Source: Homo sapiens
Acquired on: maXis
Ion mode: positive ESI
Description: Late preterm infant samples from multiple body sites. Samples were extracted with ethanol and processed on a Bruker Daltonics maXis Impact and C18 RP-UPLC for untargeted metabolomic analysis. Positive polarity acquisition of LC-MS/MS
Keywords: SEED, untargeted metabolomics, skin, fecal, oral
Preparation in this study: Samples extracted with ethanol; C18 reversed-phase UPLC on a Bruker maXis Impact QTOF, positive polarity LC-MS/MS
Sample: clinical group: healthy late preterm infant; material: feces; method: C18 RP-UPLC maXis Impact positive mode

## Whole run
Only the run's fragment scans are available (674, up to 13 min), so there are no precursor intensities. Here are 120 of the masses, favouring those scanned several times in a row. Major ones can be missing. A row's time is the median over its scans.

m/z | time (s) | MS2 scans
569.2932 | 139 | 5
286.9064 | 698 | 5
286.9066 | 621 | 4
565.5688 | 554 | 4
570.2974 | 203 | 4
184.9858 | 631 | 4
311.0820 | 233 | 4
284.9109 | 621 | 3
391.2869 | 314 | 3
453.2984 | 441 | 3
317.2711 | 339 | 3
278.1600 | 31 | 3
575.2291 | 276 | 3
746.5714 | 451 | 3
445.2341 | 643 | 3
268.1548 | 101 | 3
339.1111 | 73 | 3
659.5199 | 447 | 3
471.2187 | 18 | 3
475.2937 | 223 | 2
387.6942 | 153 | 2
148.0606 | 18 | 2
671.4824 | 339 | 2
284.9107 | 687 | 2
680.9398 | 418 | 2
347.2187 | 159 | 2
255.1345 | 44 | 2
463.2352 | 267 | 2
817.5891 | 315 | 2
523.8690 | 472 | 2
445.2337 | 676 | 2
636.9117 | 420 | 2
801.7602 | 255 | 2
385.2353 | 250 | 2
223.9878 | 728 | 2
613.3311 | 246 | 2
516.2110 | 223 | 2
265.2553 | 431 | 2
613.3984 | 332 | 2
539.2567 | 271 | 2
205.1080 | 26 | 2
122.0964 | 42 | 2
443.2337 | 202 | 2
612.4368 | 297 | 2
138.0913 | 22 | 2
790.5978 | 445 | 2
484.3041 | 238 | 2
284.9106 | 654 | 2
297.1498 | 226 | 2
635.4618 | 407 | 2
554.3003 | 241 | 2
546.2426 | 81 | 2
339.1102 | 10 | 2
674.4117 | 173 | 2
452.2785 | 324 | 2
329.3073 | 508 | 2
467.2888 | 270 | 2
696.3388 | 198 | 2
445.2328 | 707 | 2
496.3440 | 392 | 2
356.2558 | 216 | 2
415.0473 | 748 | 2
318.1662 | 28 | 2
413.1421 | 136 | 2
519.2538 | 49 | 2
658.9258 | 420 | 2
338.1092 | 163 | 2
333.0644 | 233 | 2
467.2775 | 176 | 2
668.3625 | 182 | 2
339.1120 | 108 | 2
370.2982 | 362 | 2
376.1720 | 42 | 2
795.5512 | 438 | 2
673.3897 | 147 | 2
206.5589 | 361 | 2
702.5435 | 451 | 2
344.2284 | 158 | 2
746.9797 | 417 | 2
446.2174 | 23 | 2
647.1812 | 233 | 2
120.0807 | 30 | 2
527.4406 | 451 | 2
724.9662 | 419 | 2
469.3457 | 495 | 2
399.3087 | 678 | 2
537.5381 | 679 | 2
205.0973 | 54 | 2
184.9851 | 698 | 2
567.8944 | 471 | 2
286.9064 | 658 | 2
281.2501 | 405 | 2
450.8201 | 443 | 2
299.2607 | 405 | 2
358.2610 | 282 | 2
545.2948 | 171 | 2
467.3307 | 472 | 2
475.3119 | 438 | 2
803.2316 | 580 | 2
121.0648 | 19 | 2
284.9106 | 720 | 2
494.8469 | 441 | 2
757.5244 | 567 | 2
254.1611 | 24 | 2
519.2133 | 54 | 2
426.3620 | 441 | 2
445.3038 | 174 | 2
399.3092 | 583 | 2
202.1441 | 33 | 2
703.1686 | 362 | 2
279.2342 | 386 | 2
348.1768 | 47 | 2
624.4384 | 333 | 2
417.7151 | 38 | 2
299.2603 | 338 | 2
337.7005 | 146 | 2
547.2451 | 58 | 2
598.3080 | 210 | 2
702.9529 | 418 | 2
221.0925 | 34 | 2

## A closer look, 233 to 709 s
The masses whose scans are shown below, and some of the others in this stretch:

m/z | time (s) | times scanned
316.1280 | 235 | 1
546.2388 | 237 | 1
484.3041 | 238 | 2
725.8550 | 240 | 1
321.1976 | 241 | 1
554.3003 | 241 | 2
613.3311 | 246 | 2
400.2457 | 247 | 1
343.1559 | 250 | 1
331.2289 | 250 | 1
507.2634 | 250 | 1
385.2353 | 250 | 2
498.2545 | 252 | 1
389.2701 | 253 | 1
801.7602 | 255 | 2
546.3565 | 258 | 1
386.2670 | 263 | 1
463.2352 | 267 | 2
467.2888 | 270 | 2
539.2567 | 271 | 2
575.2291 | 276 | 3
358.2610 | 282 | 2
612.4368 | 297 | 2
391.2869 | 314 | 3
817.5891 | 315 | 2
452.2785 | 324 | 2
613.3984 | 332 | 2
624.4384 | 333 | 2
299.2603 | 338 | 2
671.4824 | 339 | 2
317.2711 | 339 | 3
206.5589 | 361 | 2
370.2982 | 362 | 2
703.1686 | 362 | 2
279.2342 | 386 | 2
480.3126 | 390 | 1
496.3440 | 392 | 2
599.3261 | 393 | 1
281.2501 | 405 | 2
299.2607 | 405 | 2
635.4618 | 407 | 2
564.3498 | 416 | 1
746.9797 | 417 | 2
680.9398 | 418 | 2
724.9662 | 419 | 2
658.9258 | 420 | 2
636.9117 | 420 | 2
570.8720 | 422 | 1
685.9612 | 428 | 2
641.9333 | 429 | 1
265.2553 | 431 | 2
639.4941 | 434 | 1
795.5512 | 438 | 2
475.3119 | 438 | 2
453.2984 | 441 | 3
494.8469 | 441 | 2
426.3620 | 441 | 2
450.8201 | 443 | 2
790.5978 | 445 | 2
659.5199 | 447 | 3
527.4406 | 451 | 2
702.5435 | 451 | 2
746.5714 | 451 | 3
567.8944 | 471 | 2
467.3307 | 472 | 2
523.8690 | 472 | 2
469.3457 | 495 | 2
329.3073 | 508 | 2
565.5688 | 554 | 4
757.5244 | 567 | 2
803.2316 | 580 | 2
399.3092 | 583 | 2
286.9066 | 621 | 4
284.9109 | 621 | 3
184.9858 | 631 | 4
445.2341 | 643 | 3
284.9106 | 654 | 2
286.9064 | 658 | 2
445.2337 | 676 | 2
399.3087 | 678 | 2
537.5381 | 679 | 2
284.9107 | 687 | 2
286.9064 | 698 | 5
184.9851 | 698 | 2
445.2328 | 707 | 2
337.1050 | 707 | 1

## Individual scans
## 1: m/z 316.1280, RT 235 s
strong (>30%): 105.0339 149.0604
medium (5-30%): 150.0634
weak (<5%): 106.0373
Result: [M+H]+ of C18H18O5, probably Diethylene glycol dibenzoate, O=C(OCCOCCOC(=O)c1ccccc1)c1ccccc1. The selected precursor is its M+1 isotope peak.

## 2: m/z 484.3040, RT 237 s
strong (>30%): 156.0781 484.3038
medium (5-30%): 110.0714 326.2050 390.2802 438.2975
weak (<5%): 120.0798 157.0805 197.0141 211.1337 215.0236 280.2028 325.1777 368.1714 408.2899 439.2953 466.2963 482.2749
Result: Best ion formula, uncertain: C24H42N3O7+.
Fragment ions:
110.0714 C5H8N3+
120.0798 C8H10N+
156.0781 C6H10N3O2+
211.1337 C12H19O3+
280.2028 C15H26N3O2+
368.1714 C18H26NO7+
390.2802 C22H36N3O3+
408.2899 C22H38N3O4+
438.2975 C23H40N3O5+
466.2963 C24H40N3O6+
484.3038 C24H42N3O7+ precursor

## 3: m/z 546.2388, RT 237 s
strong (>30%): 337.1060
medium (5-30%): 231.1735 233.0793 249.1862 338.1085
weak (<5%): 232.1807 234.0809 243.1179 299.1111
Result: Tentative formulas, best first: C28H36NO10+, score 0.19.

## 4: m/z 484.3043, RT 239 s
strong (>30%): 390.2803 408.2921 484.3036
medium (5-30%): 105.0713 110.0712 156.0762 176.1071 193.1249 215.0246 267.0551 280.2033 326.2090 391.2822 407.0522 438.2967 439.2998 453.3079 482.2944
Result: Tentative formulas, best first: C24H42N3O7+, score 0.37. Precursor loses CH2O2 to 438.2967.

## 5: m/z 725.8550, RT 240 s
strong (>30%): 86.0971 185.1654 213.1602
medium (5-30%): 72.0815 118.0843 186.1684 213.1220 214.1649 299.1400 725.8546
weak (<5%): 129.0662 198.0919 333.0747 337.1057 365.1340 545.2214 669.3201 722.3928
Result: Small ions: 86.0971 C5H12N+, 72.0815 C4H10N+. Possible markers: 86.0971 (leucine or isoleucine immonium).

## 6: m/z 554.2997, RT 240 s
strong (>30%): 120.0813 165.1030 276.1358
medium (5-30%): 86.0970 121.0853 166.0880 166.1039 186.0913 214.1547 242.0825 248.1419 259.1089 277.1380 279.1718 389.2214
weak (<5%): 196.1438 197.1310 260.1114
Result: Ion C29H40N5O6+, likely [M+H]+ of C29H39N5O6; structure open.
Fragment ions:
86.0970 C5H12N+
120.0813 C8H10N+
165.1030 C9H13N2O+
166.0880 C9H12NO2+
186.0913 C12H12NO+
197.1310 C10H17N2O2+
214.1547 C10H20N3O2+
242.0825 C14H12NO3+
259.1089 C14H15N2O3+
276.1358 C14H18N3O3+
279.1718 C15H23N2O3+
Possible structures for C29H39N5O6 [M+H]+ (probability):
CC(C)CC(NC(=O)C(CCC(N)=O)NC(=O)C(N)Cc1ccccc1)C(=O)NC(Cc1ccccc1)C(=O)O (in silico) (0.11)
CCC(C)C(NC(=O)C(CCC(N)=O)NC(=O)C(N)Cc1ccccc1)C(=O)NC(Cc1ccccc1)C(=O)O (in silico) (0.06)
not listed (0.83)

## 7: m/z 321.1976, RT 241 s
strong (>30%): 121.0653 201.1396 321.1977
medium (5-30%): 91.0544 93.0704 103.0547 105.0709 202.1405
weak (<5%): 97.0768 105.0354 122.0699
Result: The ion is C21H25N2O+.
Fragment ions:
91.0544 C7H7+
93.0704 C7H9+
97.0768 C5H9N2+
103.0547 C8H7+
105.0709 C8H9+
121.0653 C8H9O+
201.1396 C13H17N2+
321.1977 C21H25N2O+ precursor

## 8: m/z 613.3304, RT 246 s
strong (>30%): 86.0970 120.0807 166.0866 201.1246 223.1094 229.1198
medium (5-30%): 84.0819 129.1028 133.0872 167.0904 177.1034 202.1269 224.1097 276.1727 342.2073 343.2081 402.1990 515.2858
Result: Small ions: 86.0970 C5H12N+, 84.0819 C5H10N+. Possible markers: 86.0970 (leucine or isoleucine immonium).

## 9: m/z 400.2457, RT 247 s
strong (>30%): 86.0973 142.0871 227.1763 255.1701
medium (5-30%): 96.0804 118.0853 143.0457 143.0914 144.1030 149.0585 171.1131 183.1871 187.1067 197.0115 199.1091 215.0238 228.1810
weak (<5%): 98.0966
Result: Tentative formulas, best first: C19H34N3O6+, score 0.68. The first would be C19H33N3O6 as [M+H]+. If C19H34N3O6+: peaks explained: 255.1701 C13H23N2O3+, 227.1763 C12H23N2O2+, 199.1091 C9H15N2O3+, 187.1067 C8H15N2O3+, 183.1871 C11H23N2+, 171.1131 C8H15N2O2+, 144.1030 C7H14NO2+, 143.0457 C5H7N2O3+, 142.0871 C7H12NO2+, 118.0853 C5H12NO2+, 98.0966 C6H12N+, 96.0804 C6H10N+, 86.0973 C5H12N+.

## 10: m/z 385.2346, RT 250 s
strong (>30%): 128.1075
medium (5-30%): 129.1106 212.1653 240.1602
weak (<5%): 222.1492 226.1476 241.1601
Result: Tentative formulas, best first: C19H33N2O6+, score 0.71. The first would be C19H32N2O6 as [M+H]+. If C19H33N2O6+: fragments: 240.1602 C13H22NO3+, 226.1476 C12H20NO3+, 222.1492 C13H20NO2+, 212.1653 C12H22NO2+, 128.1075 C7H14NO+.

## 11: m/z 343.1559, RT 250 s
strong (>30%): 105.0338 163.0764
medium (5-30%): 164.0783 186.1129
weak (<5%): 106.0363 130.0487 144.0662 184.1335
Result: [M+H]+ of C20H22O5; best candidate, uncertain: Di(propylene glycol) dibenzoate, CC(COCC(C)OC(=O)c1ccccc1)OC(=O)c1ccccc1. Likely class: Benzene and substituted derivatives.
Fragment ions:
105.0338 C7H5O+
163.0764 C10H11O2+
Possible structures for C20H22O5 [M+H]+ (probability):
Di(propylene glycol) dibenzoate, CC(COCC(C)OC(=O)c1ccccc1)OC(=O)c1ccccc1 (0.60)
2-(2-benzoyloxypropoxy)propyl benzoate, CC(COC(=O)c1ccccc1)OCC(C)OC(=O)c1ccccc1 (0.11)
3-(3-benzoyloxypropoxy)propyl benzoate, O=C(OCCCOCCCOC(=O)c1ccccc1)c1ccccc1 (0.10)
2-(1-benzoyloxypropan-2-yloxy)propyl benzoate, CC(COC(=O)c1ccccc1)OC(C)COC(=O)c1ccccc1 (0.09)
not listed (0.10)

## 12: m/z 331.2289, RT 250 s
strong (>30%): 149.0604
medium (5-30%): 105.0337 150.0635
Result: [M+H]+ of C21H30O3; a weak lead is hydroxyprogesterone, CC(=O)C1(O)CCC2C3CCC4=CC(=O)CCC4(C)C3CCC21C or something close to it. Likely class: Steroids and steroid derivatives. This scan alone may not settle the call.
Fragment ions:
105.0337 C7H5O+
149.0604 C9H9O2+
Possible structures for C21H30O3 [M+H]+ (probability):
hydroxyprogesterone, CC(=O)C1(O)CCC2C3CCC4=CC(=O)CCC4(C)C3CCC21C (0.27)
16alpha-hydroxyprogesterone, CC(=O)C1C(O)CC2C3CCC4=CC(=O)CCC4(C)C3CCC21C (0.20)
CC(=O)C1CCC2(O)C3CCC4=CC(=O)CCC4(C)C3CCC12C (0.05)
15beta-Hydroxyprogesterone, CC(=O)C1CC(O)C2C3CCC4=CC(=O)CCC4(C)C3CCC12C (0.04)
12b-hydroxy-pregn-4-en-3,20-dione, CC(=O)C1CCC2C3CCC4=CC(=O)CCC4(C)C3CC(O)C12C (0.04)
not listed (0.40)

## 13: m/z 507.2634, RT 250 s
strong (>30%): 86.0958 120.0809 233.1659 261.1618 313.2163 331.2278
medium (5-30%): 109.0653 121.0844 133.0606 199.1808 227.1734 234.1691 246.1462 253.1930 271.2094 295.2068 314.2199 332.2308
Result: Precursor loses C6H8O6 to 331.2278. Small ions: 86.0958 C5H12N+. Possible markers: 86.0958 (leucine or isoleucine immonium).

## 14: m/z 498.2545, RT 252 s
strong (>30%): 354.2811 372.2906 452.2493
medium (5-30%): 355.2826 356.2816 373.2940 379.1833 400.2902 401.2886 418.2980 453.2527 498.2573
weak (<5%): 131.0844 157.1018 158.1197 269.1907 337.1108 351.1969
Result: Tentative formulas, best first: C25H40NO7S+, score 0.54. If C25H40NO7S+: fragment formulas: 452.2493 C24H38NO5S+, 418.2980 C25H40NO4+, 400.2902 C25H38NO3+, 372.2906 C24H38NO2+, 157.1018 C12H13+, 131.0844 C10H11+. Precursor loses CH2O2 to 452.2493.

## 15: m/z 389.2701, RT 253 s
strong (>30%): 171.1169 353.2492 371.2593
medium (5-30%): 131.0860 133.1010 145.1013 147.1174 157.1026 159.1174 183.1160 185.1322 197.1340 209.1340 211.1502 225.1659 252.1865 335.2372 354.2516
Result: The ion is C24H37O4+.
Fragment ions:
131.0860 C10H11+
133.1010 C10H13+
145.1013 C11H13+
147.1174 C11H15+
157.1026 C12H13+
159.1174 C12H15+
171.1169 C13H15+
183.1160 C14H15+
185.1322 C14H17+
197.1340 C15H17+
209.1340 C16H17+
211.1502 C16H19+
225.1659 C17H21+
335.2372 C24H31O+
353.2492 C24H33O2+
371.2593 C24H35O3+

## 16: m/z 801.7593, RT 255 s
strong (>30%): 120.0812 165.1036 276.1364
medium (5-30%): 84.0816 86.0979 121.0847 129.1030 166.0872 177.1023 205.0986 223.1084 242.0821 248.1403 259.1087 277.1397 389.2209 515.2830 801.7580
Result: Small ions: 86.0979 C5H12N+, 84.0816 C5H10N+.

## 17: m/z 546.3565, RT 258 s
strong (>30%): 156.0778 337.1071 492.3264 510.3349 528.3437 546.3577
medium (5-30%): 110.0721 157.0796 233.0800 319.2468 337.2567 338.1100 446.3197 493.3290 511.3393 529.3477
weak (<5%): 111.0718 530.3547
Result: Likely His-CA, CC(CCC(=O)NC(Cc1cnc[nH]1)C(=O)O)C1CCC2C3C(O)CC4CC(O)CCC4(C)C3CC(O)C12C or a close isomer (C30H47N3O6, [M+H]+).
Fragment ions:
110.0721 C5H8N3+
156.0778 C6H10N3O2+
492.3264 C30H42N3O3+
510.3349 C30H44N3O4+
528.3437 C30H46N3O5+
546.3577 C30H48N3O6+ precursor
Possible structures for C30H47N3O6 [M+H]+ (probability):
His-CA, CC(CCC(=O)NC(Cc1cnc[nH]1)C(=O)O)C1CCC2C3C(O)CC4CC(O)CCC4(C)C3CC(O)C12C (0.26)
CC(CCC(=O)c1ncc(CC(N)C(=O)O)[nH]1)C1CCC2C3C(O)CC4CC(O)CCC4(C)C3CC(O)C12C (0.06)
not listed (0.68)

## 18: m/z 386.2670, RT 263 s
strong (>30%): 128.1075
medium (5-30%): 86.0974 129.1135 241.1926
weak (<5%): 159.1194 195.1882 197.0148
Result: Ion C19H36N3O5+, likely [M+H]+ of C19H35N3O5; structure open.
Fragment ions:
86.0974 C5H12N+
128.1075 C7H14NO+
195.1882 C12H23N2+
241.1926 C13H25N2O2+

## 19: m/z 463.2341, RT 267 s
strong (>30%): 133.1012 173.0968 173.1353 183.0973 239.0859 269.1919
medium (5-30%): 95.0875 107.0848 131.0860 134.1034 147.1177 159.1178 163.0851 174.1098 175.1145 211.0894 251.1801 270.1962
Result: Best ion formula, uncertain: C25H35O8+.
Fragment ions:
95.0875 C7H11+
107.0848 C8H11+
131.0860 C10H11+
133.1012 C10H13+
147.1177 C11H15+
159.1178 C12H15+
173.0968 C12H13O+
173.1353 C13H17+
175.1145 C12H15O+
239.0859 C19H11+
251.1801 C19H23+
269.1919 C19H25O+
Possible structures for C25H34O8 [M+H]+ (probability):
6-dehydrotestosterone 17-glucosiduronic acid, CC12CCC(=O)C=C1C=CC1C2CCC2(C)C(OC3OC(C(=O)O)C(O)C(O)C3O)CCC12 (0.31)
CC(=O)OC1CCC2C3CCC4=CC(=O)CCC4(C)C3C(OC(=O)CCOC(=O)O)CC12C (0.07)
CC12CCC3C(CC=C4C=C(OC5OC(C(=O)O)C(O)C(O)C5O)CCC43C)C1CCC2=O (0.04)
not listed (0.58)

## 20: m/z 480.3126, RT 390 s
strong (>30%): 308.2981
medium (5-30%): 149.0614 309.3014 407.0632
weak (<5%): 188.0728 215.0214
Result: A weak lead: LPE 18:1, C23H46NO7P, [M+H]+. This scan alone may not settle the call.
Fragment ions:
149.0614 C9H9O2+
308.2981 C20H38NO+

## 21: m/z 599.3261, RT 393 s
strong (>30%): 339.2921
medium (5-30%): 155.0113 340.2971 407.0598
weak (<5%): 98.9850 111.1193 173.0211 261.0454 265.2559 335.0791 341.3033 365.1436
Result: Ion C27H52O12P+, likely [M+H]+ of C27H51O12P; structure open. This scan alone may not settle the call.
Fragment ions:
155.0113 C3H8O5P+
335.0791 C9H20O11P+
339.2921 C21H39O3+

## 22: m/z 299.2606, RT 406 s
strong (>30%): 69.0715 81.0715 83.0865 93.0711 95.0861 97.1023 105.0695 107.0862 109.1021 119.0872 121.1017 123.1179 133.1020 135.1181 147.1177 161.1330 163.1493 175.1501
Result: A weak lead: FA 16:1;O ethyl ester, C18H34O3, [M+H]+.
Fragment ions:
69.0715 C5H9+
81.0715 C6H9+
83.0865 C6H11+
93.0711 C7H9+
95.0861 C7H11+
97.1023 C7H13+
105.0695 C8H9+
107.0862 C8H11+
109.1021 C8H13+
119.0872 C9H11+
121.1017 C9H13+
123.1179 C9H15+
133.1020 C10H13+
135.1181 C10H15+
147.1177 C11H15+
161.1330 C12H17+
163.1493 C12H19+

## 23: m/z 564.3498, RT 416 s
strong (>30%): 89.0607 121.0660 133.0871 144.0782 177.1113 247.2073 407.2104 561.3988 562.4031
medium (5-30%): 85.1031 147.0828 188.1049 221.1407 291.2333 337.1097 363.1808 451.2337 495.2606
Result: Small ions: 89.0607 C4H9O2+, 85.1031 C6H13+. Possible markers: 89.0607 (polyethylene glycol unit).

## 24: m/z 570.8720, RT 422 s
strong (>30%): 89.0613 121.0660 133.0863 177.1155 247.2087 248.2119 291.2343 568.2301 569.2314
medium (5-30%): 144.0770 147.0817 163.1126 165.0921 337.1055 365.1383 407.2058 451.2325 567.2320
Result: Small ions: 89.0613 C4H9O2+. Possible markers: 89.0613 (polyethylene glycol unit).

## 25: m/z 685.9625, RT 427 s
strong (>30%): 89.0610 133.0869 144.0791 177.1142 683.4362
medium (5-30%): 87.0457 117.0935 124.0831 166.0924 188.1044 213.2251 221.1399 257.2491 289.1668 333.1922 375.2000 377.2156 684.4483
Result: Small ions: 117.0935 C6H13O2+, 89.0610 C4H9O2+, 87.0457 C4H7O2+. Possible markers: 89.0610 (polyethylene glycol unit).

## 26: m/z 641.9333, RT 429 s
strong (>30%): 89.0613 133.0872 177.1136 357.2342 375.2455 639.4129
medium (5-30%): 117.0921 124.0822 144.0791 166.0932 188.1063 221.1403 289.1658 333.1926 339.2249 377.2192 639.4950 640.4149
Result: Small ions: 89.0613 C4H9O2+. Possible markers: 89.0613 (polyethylene glycol unit).

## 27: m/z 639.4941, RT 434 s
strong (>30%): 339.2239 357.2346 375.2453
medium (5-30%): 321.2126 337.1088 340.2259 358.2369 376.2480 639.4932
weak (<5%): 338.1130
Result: Best ion formula, uncertain: C36H67N2O7+. The call may need more than this one scan.

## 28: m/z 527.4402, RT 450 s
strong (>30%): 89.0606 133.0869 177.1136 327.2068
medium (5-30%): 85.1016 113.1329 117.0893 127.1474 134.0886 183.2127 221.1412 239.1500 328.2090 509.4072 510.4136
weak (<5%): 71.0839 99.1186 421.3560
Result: Small ions: 127.1474 C9H19+, 113.1329 C8H17+, 89.0606 C4H9O2+, 85.1016 C6H13+. Possible markers: 89.0606 (polyethylene glycol unit).

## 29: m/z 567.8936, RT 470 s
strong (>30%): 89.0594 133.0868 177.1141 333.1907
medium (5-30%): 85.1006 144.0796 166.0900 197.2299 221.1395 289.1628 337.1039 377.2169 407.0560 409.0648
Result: Small ions: 89.0594 C4H9O2+, 85.1006 C6H13+. Possible markers: 89.0594 (polyethylene glycol unit).

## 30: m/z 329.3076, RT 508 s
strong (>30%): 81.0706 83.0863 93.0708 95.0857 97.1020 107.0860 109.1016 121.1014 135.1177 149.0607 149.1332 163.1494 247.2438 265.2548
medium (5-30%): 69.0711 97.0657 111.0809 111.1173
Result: Ion C20H41O3+, likely [M+H]+ of C20H40O3; structure open.
Fragment ions:
69.0711 C5H9+
81.0706 C6H9+
83.0863 C6H11+
93.0708 C7H9+
95.0857 C7H11+
97.0657 C6H9O+
97.1020 C7H13+
107.0860 C8H11+
109.1016 C8H13+
111.0809 C7H11O+
111.1173 C8H15+
121.1014 C9H13+
135.1177 C10H15+
149.1332 C11H17+
163.1494 C12H19+
247.2438 C18H31+
265.2548 C18H33O+
Possible structures for C20H40O3 [M+H]+ (probability):
ethyl 18-hydroxyoctadecanoate, CCOC(=O)CCCCCCCCCCCCCCCCCO (0.07)
ethyl 12-hydroxyoctadecanoate, CCCCCCC(O)CCCCCCCCCCC(=O)OCC (0.05)
ethyl 10-hydroxyoctadecanoate, CCCCCCCCC(O)CCCCCCCCC(=O)OCC (0.03)
ethyl 9-hydroxyoctadecanoate, CCCCCCCCCC(O)CCCCCCCC(=O)OCC (0.03)
not listed (0.82)

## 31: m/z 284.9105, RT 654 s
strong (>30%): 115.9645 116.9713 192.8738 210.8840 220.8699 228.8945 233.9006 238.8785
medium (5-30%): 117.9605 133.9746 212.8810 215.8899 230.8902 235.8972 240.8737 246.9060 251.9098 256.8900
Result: Reads as inorganic or metal-containing ion.

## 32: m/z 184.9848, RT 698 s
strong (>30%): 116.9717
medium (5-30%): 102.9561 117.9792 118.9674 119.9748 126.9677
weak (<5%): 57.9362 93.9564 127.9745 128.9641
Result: Reads as inorganic or metal-containing ion.

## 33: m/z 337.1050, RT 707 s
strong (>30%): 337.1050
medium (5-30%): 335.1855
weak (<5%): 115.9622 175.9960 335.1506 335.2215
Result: Best ion formula, uncertain: C27H13+. Possibly formed in the source.

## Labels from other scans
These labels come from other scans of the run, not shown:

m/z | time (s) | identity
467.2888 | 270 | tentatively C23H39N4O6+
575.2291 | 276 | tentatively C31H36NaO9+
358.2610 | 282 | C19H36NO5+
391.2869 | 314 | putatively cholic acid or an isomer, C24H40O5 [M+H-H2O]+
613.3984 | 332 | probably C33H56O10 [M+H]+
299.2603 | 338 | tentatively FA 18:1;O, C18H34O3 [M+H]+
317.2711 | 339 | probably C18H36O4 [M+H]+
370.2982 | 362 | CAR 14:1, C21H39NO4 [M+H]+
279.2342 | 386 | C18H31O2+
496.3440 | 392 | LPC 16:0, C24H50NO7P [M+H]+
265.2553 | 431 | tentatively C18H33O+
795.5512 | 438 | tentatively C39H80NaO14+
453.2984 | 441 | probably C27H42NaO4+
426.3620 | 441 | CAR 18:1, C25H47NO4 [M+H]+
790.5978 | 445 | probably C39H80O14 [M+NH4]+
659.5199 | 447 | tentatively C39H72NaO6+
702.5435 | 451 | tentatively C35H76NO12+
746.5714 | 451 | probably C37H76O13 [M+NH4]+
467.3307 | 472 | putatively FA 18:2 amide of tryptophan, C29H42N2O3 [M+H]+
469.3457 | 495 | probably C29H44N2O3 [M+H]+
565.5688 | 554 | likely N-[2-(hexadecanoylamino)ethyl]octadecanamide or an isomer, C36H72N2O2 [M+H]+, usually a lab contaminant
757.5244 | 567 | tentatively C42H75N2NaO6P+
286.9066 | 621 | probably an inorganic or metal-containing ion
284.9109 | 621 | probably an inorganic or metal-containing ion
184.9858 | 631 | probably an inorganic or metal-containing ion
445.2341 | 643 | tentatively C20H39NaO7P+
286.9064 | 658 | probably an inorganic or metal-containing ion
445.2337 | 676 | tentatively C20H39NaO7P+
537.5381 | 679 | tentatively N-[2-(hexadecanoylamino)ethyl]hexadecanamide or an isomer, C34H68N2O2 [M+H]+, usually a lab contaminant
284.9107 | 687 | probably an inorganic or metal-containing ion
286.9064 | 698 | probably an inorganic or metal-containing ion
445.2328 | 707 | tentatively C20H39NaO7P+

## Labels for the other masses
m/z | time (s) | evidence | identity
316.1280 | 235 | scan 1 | perhaps an isotope peak of C18H19O5+
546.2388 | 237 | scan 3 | no label
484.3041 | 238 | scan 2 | tentatively C24H42N3O7+
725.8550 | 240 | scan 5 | no label
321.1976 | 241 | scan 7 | C21H25N2O+
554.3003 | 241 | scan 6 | probably C29H39N5O6 [M+H]+
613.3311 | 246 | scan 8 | no label
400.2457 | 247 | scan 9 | no label
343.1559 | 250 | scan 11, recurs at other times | tentatively Di(propylene glycol) dibenzoate, C20H22O5 [M+H]+, usually a lab contaminant (perhaps background, or a peak's tail)
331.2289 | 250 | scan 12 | tentatively hydroxyprogesterone or an isomer, C21H30O3 [M+H]+
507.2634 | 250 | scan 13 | no label
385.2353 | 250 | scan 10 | no label
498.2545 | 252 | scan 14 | no label
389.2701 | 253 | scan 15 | C24H37O4+
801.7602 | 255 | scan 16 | no label
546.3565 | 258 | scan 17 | likely His-CA or an isomer, C30H47N3O6 [M+H]+
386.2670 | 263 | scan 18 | probably C19H35N3O5 [M+H]+
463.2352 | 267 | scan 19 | tentatively C25H35O8+
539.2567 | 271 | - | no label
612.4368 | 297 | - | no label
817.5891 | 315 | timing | probably [2M+H]+ of the molecule that gives 391.2869 (putatively cholic acid or an isomer)
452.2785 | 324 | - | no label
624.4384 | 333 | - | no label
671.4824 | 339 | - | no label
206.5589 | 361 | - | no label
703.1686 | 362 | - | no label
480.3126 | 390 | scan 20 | tentatively LPE 18:1, C23H46NO7P [M+H]+
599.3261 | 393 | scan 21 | probably C27H51O12P [M+H]+
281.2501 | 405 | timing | probably [M+H-H2O]+ of the molecule that gives 299.2607 (tentatively FA 16:1;O ethyl ester)
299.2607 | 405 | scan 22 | tentatively FA 16:1;O ethyl ester, C18H34O3 [M+H]+
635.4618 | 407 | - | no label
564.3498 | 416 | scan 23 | no label
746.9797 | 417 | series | likely a PEG-type polymer or detergent, in a series with steps of C2H4O
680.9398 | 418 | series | likely a PEG-type polymer or detergent, in a series with steps of C2H4O
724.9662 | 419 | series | likely a PEG-type polymer or detergent, in a series with steps of C2H4O
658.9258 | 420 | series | likely a PEG-type polymer or detergent, in a series with steps of C2H4O
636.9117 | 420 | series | likely a PEG-type polymer or detergent, in a series with steps of C2H4O
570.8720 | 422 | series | likely a PEG-type polymer or detergent, in a series with steps of C2H4O
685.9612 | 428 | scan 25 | no label
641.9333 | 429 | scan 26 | no label
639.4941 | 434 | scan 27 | tentatively C36H67N2O7+
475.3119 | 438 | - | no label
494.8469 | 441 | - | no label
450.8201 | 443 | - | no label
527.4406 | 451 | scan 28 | no label
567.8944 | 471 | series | likely a PEG-type polymer or detergent, in a series with steps of C2H4O
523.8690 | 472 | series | likely a PEG-type polymer or detergent, in a series with steps of C2H4O
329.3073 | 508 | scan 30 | probably C20H40O3 [M+H]+
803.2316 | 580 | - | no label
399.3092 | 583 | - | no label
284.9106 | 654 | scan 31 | probably an inorganic or metal-containing ion
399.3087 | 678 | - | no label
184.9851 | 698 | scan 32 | probably an inorganic or metal-containing ion
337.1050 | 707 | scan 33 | tentatively C27H13+

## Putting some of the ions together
- At 314 s, 2 masses probably come from one molecule, putatively cholic acid or an isomer (C24H40O5): 391.2869 [M+H-H2O]+ and 817.5891 [2M+H]+.
- At 405 s, 2 masses probably come from one molecule, tentatively FA 16:1;O ethyl ester (C18H34O3): 299.2607 [M+H]+ and 281.2501 [M+H-H2O]+.